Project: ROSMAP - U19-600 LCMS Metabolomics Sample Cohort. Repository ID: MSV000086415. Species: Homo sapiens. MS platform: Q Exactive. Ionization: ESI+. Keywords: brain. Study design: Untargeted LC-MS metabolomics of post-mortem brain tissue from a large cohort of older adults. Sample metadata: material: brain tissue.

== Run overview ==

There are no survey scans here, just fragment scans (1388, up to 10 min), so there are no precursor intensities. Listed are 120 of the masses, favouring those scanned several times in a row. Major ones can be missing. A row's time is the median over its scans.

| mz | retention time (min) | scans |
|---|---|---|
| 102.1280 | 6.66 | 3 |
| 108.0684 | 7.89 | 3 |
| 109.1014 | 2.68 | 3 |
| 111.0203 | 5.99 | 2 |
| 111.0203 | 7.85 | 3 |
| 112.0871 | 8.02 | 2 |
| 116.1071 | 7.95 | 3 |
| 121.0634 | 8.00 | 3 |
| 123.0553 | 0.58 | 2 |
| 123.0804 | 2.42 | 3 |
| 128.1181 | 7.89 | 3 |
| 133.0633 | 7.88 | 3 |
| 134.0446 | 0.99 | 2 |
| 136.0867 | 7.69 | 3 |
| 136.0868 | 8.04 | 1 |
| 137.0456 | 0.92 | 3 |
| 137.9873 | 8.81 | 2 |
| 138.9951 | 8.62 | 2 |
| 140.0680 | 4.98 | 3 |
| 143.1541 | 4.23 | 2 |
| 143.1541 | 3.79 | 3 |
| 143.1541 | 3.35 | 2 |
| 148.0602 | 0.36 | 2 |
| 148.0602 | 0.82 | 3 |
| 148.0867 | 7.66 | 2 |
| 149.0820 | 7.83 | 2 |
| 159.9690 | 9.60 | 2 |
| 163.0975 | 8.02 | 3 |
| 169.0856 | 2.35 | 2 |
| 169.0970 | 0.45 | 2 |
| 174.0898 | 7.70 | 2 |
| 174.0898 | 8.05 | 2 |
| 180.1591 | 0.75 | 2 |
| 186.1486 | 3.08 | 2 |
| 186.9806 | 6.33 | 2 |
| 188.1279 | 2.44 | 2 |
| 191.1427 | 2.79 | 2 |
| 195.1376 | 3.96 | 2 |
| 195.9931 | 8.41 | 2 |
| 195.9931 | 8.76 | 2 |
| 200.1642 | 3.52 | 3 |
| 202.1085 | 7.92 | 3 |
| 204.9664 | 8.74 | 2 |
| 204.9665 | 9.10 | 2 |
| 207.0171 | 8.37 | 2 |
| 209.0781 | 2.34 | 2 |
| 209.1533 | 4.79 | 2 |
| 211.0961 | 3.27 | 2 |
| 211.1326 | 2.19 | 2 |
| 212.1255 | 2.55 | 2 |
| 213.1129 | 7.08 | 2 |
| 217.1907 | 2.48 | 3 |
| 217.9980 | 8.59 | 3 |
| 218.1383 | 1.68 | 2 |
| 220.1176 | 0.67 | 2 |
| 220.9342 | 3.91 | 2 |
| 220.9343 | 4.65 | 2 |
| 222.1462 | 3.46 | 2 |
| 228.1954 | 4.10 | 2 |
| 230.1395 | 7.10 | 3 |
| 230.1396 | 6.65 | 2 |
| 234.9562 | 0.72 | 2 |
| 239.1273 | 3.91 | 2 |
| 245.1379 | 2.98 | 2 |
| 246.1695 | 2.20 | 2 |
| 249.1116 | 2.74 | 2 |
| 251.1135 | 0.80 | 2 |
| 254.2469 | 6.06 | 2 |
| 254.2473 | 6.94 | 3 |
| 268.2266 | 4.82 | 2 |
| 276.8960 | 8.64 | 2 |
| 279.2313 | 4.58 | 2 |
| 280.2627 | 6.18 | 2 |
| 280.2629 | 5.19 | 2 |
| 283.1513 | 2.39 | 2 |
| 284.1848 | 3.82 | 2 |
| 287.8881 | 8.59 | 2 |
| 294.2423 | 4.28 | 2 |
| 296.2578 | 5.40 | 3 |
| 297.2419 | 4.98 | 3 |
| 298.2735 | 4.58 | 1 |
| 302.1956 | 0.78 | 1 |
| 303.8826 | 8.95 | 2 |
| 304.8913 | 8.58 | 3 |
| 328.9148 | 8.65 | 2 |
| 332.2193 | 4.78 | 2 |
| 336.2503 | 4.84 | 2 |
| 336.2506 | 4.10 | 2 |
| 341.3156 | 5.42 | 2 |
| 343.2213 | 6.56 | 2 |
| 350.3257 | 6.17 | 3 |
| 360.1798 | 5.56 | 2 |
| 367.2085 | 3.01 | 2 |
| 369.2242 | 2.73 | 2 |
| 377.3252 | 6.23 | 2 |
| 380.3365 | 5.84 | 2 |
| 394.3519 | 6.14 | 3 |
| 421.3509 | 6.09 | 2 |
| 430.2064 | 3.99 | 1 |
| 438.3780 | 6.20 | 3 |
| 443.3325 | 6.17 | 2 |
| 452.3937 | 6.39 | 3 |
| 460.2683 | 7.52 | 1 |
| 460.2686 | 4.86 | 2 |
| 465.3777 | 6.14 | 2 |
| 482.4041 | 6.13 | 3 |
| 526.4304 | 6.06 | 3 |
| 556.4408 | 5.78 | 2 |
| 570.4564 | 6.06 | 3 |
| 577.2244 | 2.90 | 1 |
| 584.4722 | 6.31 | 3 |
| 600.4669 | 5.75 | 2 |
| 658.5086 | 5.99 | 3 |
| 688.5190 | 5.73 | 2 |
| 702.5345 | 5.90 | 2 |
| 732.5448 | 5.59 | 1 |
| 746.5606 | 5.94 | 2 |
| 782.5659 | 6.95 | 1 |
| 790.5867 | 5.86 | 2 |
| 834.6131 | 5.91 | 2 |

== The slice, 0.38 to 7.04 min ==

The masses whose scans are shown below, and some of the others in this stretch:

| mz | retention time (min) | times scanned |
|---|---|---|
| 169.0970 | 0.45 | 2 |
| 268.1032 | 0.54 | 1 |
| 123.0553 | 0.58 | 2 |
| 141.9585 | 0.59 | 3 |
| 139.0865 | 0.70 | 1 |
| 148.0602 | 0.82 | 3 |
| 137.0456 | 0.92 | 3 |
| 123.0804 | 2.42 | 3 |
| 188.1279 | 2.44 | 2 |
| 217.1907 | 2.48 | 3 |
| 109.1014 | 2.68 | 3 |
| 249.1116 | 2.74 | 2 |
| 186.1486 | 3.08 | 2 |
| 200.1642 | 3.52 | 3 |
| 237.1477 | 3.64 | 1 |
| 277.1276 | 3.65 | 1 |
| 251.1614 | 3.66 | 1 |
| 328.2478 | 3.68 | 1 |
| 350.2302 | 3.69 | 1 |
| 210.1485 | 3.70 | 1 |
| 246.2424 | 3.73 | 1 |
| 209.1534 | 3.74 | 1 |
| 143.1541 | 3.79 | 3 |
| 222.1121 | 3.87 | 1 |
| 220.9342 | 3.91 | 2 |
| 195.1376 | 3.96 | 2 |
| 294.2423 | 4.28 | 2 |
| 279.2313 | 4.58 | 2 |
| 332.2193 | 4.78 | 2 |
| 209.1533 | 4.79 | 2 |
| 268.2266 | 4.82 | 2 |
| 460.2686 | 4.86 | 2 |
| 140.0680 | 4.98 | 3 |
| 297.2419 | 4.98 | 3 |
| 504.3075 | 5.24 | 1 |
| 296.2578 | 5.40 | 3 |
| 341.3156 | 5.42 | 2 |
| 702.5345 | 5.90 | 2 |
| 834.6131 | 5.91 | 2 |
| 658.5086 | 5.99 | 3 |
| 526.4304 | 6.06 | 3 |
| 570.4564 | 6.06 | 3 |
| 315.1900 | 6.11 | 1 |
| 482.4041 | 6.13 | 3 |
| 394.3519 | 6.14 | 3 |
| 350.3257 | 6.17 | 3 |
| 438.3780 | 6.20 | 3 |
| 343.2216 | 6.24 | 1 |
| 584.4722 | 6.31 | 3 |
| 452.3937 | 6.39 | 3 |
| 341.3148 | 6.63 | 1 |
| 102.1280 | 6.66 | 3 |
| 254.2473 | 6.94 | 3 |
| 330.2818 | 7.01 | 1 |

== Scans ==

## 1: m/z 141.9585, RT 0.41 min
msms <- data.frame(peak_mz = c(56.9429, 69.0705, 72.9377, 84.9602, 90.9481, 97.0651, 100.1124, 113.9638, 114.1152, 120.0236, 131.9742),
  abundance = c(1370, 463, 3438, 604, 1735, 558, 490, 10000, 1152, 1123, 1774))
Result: Likely inorganic or metal-containing ion.

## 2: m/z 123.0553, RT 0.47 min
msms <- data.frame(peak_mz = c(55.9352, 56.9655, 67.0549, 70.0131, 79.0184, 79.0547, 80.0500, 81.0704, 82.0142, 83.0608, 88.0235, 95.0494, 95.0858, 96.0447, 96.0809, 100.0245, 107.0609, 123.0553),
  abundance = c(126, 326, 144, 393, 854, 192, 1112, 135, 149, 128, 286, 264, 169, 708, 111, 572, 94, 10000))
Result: Likely Nicotinamide, NC(=O)c1cccnc1 (C6H6N2O, [M+H]+). Class: Pyridines and derivatives.
Structure candidates for C6H6N2O [M+H]+, most likely first: Nicotinamide, NC(=O)c1cccnc1 0.86 | none of these 0.14
Peak formulas, by exact mass: 123.0553 C6H7N2O+ precursor | 96.0447 C5H6NO+ loss of HCN | 80.0500 C5H6N+ loss of HNCO | 79.0184 C5H3O+ loss of CH4N2 | 67.0549 C5H7+ loss of CN2O

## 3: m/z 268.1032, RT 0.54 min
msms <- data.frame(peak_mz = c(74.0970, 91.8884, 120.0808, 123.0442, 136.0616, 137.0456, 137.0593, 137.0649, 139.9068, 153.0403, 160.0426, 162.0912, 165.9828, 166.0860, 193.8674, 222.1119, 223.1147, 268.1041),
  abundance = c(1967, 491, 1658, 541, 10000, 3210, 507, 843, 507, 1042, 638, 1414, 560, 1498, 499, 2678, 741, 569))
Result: Ion formula probably C10H14N5O4+. This ion alone may not settle the call.
Peak formulas, by exact mass: 268.1041 C10H14N5O4+ precursor | 162.0912 C8H10N4+• | 153.0403 C5H5N4O2+ | 137.0456 C5H5N4O+ | 136.0616 C5H6N5+ | 123.0442 C7H7O2+ | 120.0808 C8H10N+

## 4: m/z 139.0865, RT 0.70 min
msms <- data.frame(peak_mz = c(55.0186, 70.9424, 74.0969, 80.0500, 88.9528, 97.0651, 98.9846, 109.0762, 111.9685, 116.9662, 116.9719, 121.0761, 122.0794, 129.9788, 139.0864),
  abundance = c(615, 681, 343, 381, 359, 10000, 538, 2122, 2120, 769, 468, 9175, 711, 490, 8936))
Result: Ion C7H11N2O+, likely [M+H]+ of C7H10N2O; structure open.
Peak formulas, by exact mass: 139.0864 C7H11N2O+ precursor | 121.0761 C7H9N2+ loss of H2O | 109.0762 C6H9N2+ loss of CH2O | 97.0651 C6H9O+ loss of CH2N2 | 55.0186 C3H3O+ loss of C4H8N2

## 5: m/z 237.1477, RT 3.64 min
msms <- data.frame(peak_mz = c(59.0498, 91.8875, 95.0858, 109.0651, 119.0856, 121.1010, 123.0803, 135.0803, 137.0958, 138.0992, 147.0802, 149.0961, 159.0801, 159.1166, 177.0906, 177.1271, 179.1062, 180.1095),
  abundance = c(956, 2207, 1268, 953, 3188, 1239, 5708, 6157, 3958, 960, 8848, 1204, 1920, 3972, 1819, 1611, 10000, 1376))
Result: Ion formula probably C14H21O3+.
Peak formulas, by exact mass: 179.1062 C11H15O2+ loss of C3H6O | 177.1271 C12H17O+ loss of C2H4O2 | 177.0906 C11H13O2+ loss of C3H8O | 159.1166 C12H15+ loss of C2H6O3 | 159.0801 C11H11O+ | 149.0961 C10H13O+ loss of C4H8O2 | 147.0802 C10H11O+ loss of C4H10O2 | 137.0958 C9H13O+ | 135.0803 C9H11O+ | 123.0803 C8H11O+ | 121.1010 C9H13+ | 119.0856 C9H11+ | 109.0651 C7H9O+ | 95.0858 C7H11+ | 59.0498 C3H7O+

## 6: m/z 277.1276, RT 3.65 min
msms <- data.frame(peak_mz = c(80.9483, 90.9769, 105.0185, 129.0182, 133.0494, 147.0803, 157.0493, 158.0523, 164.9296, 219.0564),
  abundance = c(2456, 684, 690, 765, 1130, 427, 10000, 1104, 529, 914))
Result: Likely Triethyl citrate, CCOC(=O)CC(O)(CC(=O)OCC)C(=O)OCC (C12H20O7, [M+H]+). Class: Carboxylic acids and derivatives.
Structure candidates for C12H20O7 [M+H]+, most likely first: Triethyl citrate, CCOC(=O)CC(O)(CC(=O)OCC)C(=O)OCC 0.82 | none of these 0.18
Peak formulas, by exact mass: 157.0493 C7H9O4+ | 147.0803 C10H11O+ | 133.0494 C5H9O4+ | 129.0182 C5H5O4+ | 105.0185 C3H5O4+

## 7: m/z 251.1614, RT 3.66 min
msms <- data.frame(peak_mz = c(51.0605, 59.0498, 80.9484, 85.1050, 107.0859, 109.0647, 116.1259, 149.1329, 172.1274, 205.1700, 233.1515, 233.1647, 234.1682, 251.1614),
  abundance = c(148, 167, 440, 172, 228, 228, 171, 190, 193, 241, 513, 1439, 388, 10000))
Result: Ion formula probably C13H24NaO3+. A better scan would help confirm this.

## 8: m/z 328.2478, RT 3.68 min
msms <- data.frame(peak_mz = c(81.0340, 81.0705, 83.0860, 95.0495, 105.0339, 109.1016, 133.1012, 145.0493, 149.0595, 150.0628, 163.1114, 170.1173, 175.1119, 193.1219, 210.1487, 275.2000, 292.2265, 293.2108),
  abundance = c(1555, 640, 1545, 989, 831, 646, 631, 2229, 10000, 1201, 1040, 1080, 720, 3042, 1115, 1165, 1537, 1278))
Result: Ion formula probably C18H34NO4+.
Peak formulas, by exact mass: 293.2108 C18H29O3+ loss of H2O + NH3 | 275.2000 C18H27O2+ loss of 2 H2O + NH3 | 210.1487 C12H20NO2+ | 175.1119 C12H15O+ | 170.1173 C9H16NO2+ | 163.1114 C11H15O+ | 149.0595 C9H9O2+ | 145.0493 C6H9O4+ | 133.1012 C10H13+ | 109.1016 C8H13+ | 105.0339 C7H5O+ | 95.0495 C6H7O+ | 83.0860 C6H11+ | 81.0705 C6H9+ | 81.0340 C5H5O+

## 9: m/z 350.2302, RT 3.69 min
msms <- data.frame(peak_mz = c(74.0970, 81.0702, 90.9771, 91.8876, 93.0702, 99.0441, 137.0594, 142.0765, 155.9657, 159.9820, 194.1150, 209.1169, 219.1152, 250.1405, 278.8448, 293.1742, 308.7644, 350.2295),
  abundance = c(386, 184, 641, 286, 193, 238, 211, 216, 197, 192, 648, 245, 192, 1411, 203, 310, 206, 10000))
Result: Ion formula probably C18H33NNaO4+. A better scan would help confirm this.

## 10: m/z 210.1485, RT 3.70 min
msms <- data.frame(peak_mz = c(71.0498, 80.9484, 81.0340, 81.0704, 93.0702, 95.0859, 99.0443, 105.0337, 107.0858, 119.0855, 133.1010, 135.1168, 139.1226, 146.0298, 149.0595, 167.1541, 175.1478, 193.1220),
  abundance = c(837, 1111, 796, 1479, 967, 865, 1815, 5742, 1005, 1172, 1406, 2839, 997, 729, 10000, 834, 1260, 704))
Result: Ion formula C12H20NO2+; adduct and structure open.
Peak formulas, by exact mass: 193.1220 C12H17O2+ loss of NH3 | 135.1168 C10H15+ loss of C2H5NO2 | 133.1010 C10H13+ loss of C2H7NO2 | 119.0855 C9H11+ loss of C3H9NO2 | 107.0858 C8H11+ | 105.0337 C7H5O+ | 99.0443 C5H7O2+ | 95.0859 C7H11+ | 93.0702 C7H9+ | 81.0704 C6H9+ | 81.0340 C5H5O+ | 71.0498 C4H7O+

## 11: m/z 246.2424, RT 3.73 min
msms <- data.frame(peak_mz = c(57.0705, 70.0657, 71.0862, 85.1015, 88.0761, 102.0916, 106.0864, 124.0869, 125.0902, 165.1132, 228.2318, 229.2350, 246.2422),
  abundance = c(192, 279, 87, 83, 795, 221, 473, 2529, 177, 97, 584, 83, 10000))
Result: Ion formula C14H32NO2+; adduct and structure open.

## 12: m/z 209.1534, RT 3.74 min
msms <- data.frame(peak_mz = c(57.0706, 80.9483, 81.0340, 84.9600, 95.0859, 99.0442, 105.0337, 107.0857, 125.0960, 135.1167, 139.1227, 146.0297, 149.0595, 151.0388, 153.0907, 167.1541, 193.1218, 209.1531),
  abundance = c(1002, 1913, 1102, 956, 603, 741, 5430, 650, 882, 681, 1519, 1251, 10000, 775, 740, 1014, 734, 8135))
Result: Ion formula probably C13H21O2+. Much of the strong signal is not assigned to this ion.

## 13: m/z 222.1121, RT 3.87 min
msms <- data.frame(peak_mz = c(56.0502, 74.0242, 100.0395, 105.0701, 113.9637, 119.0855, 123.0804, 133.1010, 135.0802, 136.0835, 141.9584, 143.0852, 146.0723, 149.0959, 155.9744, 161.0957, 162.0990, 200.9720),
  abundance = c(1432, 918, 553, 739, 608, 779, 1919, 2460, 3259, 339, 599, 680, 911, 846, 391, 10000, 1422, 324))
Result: C12H15NO3, seen as [M+H]+. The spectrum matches Metaxalone, Cc1cc(C)cc(OCC2CNC(=O)O2)c1 (MSI level 2).
Peak formulas, by exact mass: 161.0957 C11H13O+ loss of CH3NO2 | 149.0959 C10H13O+ loss of C2H3NO2 | 143.0852 C11H11+ loss of CH5NO3 | 135.0802 C9H11O+ from *COc1cc(C)cc(C)c1 | 133.1010 C10H13+ loss of C2H3NO3 | 123.0804 C8H11O+ from *Oc1cc(C)cc(C)c1 | 119.0855 C9H11+ | 105.0701 C8H9+ from *c1cc(C)cc(C)c1 | 100.0395 C4H6NO2+ from *CC1CNC(=O)O1 | 74.0242 C2H4NO2+ | 56.0502 C3H6N+

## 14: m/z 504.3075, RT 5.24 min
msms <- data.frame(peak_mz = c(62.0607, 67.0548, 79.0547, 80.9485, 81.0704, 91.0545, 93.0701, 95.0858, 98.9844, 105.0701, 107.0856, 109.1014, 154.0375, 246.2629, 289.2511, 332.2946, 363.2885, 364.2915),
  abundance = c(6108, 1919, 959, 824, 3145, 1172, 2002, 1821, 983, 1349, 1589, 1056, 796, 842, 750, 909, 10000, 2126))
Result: Lipid: LPE 20:3 (C25H46NO7P, [M+H]+).
Peak formulas, by exact mass: 332.2946 C22H38NO+ | 109.1014 C8H13+ | 107.0856 C8H11+ | 105.0701 C8H9+ | 98.9844 H4O4P+ | 95.0858 C7H11+ | 93.0701 C7H9+ | 91.0545 C7H7+ | 81.0704 C6H9+ | 79.0547 C6H7+ | 67.0548 C5H7+ | 62.0607 C2H8NO+

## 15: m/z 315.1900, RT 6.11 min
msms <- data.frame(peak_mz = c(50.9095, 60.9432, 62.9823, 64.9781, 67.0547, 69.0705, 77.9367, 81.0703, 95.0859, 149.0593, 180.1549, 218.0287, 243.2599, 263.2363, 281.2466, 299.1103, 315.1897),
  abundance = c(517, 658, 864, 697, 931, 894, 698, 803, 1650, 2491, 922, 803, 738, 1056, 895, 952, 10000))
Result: Fragments with one fitting formula: 95.0859 C7H11+, 81.0703 C6H9+, 67.0547 C5H7+.

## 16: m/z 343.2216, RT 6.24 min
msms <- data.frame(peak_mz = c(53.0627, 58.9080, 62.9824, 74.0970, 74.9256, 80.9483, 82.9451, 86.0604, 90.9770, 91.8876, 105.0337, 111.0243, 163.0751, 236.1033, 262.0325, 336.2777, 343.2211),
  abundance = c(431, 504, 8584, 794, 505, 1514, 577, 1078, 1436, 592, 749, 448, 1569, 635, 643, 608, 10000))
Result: Fragments with one fitting formula: 86.0604 C4H8NO+, 74.0970 C4H12N+.

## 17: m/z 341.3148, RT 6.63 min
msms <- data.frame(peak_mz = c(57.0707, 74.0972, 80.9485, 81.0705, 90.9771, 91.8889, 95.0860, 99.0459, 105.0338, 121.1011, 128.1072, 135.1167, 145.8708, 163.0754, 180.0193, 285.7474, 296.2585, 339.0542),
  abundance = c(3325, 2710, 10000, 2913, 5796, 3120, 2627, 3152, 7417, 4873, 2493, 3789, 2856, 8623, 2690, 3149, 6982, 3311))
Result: Precursor loses C2H7N to 296.2585. Fragments with one fitting formula: 135.1167 C10H15+, 128.1072 C7H14NO+, 121.1011 C9H13+, 95.0860 C7H11+.

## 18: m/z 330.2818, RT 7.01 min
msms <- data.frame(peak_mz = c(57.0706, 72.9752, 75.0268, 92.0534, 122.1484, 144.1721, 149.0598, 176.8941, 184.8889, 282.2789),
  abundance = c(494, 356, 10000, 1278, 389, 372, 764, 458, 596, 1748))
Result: Ion C19H40NOS+, likely [M+H]+ of C19H39NOS; structure open.
Peak formulas, by exact mass: 282.2789 C18H36NO+ loss of CH4S | 92.0534 C3H10NS+ | 75.0268 C3H7S+ | 57.0706 C4H9+

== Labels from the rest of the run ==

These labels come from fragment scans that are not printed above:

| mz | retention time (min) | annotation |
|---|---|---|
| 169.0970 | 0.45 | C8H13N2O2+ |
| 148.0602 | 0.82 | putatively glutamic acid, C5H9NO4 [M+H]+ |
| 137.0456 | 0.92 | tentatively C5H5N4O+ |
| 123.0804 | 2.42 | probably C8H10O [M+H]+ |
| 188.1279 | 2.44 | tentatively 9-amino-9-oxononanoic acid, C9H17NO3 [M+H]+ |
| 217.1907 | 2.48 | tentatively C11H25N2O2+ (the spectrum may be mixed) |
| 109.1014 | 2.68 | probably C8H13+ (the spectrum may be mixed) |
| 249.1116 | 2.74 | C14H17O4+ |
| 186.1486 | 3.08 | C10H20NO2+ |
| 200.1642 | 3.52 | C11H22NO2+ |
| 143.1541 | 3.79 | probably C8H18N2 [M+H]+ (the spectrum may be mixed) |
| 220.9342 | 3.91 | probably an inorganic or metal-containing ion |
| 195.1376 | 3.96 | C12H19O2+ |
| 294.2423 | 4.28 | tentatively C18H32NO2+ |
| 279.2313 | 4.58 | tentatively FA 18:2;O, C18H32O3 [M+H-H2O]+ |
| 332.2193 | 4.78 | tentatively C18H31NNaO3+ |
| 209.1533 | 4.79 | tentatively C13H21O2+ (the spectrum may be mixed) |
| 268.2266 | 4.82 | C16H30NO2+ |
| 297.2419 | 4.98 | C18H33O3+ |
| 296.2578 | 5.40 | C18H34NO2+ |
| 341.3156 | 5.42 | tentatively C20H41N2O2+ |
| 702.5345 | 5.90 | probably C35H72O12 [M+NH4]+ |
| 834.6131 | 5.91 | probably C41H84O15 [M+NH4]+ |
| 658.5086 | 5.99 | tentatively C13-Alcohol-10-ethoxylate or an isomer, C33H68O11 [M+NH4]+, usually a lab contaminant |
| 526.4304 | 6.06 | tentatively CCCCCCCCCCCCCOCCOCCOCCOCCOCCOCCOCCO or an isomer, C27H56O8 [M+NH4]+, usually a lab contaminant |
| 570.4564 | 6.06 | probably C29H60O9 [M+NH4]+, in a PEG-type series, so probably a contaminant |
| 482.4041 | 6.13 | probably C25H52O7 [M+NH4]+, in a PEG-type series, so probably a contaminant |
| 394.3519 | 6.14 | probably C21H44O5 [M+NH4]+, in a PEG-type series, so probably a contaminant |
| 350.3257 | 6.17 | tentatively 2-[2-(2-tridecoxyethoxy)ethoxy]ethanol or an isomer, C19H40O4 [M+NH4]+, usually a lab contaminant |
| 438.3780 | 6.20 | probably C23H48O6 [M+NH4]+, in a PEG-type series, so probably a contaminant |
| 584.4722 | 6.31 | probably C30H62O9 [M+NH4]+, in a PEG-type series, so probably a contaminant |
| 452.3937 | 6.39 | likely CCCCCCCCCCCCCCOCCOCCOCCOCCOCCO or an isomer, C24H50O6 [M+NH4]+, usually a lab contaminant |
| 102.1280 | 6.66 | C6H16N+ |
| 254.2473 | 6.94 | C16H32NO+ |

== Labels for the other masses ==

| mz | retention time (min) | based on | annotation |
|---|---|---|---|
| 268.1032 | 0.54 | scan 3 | tentatively C10H14N5O4+ |
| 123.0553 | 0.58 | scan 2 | likely Nicotinamide, C6H6N2O [M+H]+ |
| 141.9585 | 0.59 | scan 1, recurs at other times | probably an inorganic or metal-containing ion (perhaps background, or a peak's tail) |
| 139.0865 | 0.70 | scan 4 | probably C7H10N2O [M+H]+ |
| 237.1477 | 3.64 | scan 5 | tentatively C14H21O3+ |
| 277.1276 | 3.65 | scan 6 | likely Triethyl citrate, C12H20O7 [M+H]+, usually a lab contaminant |
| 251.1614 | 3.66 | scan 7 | tentatively C13H24NaO3+ |
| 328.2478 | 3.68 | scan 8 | tentatively C18H34NO4+ |
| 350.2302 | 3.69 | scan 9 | tentatively C18H33NNaO4+ |
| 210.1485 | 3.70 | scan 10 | C12H20NO2+ |
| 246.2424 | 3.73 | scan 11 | probably C14H32NO2+ |
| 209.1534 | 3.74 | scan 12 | tentatively C13H21O2+ (the spectrum may be mixed) |
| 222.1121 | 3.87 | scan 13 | putatively Metaxalone, C12H15NO3 [M+H]+ |
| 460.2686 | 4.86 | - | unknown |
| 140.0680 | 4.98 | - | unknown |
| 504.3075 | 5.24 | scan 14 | LPE 20:3, C25H46NO7P [M+H]+ |
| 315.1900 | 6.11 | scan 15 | unknown |
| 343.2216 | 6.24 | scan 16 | unknown |
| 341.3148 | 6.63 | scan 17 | unknown |
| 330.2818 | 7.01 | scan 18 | probably C19H39NOS [M+H]+ |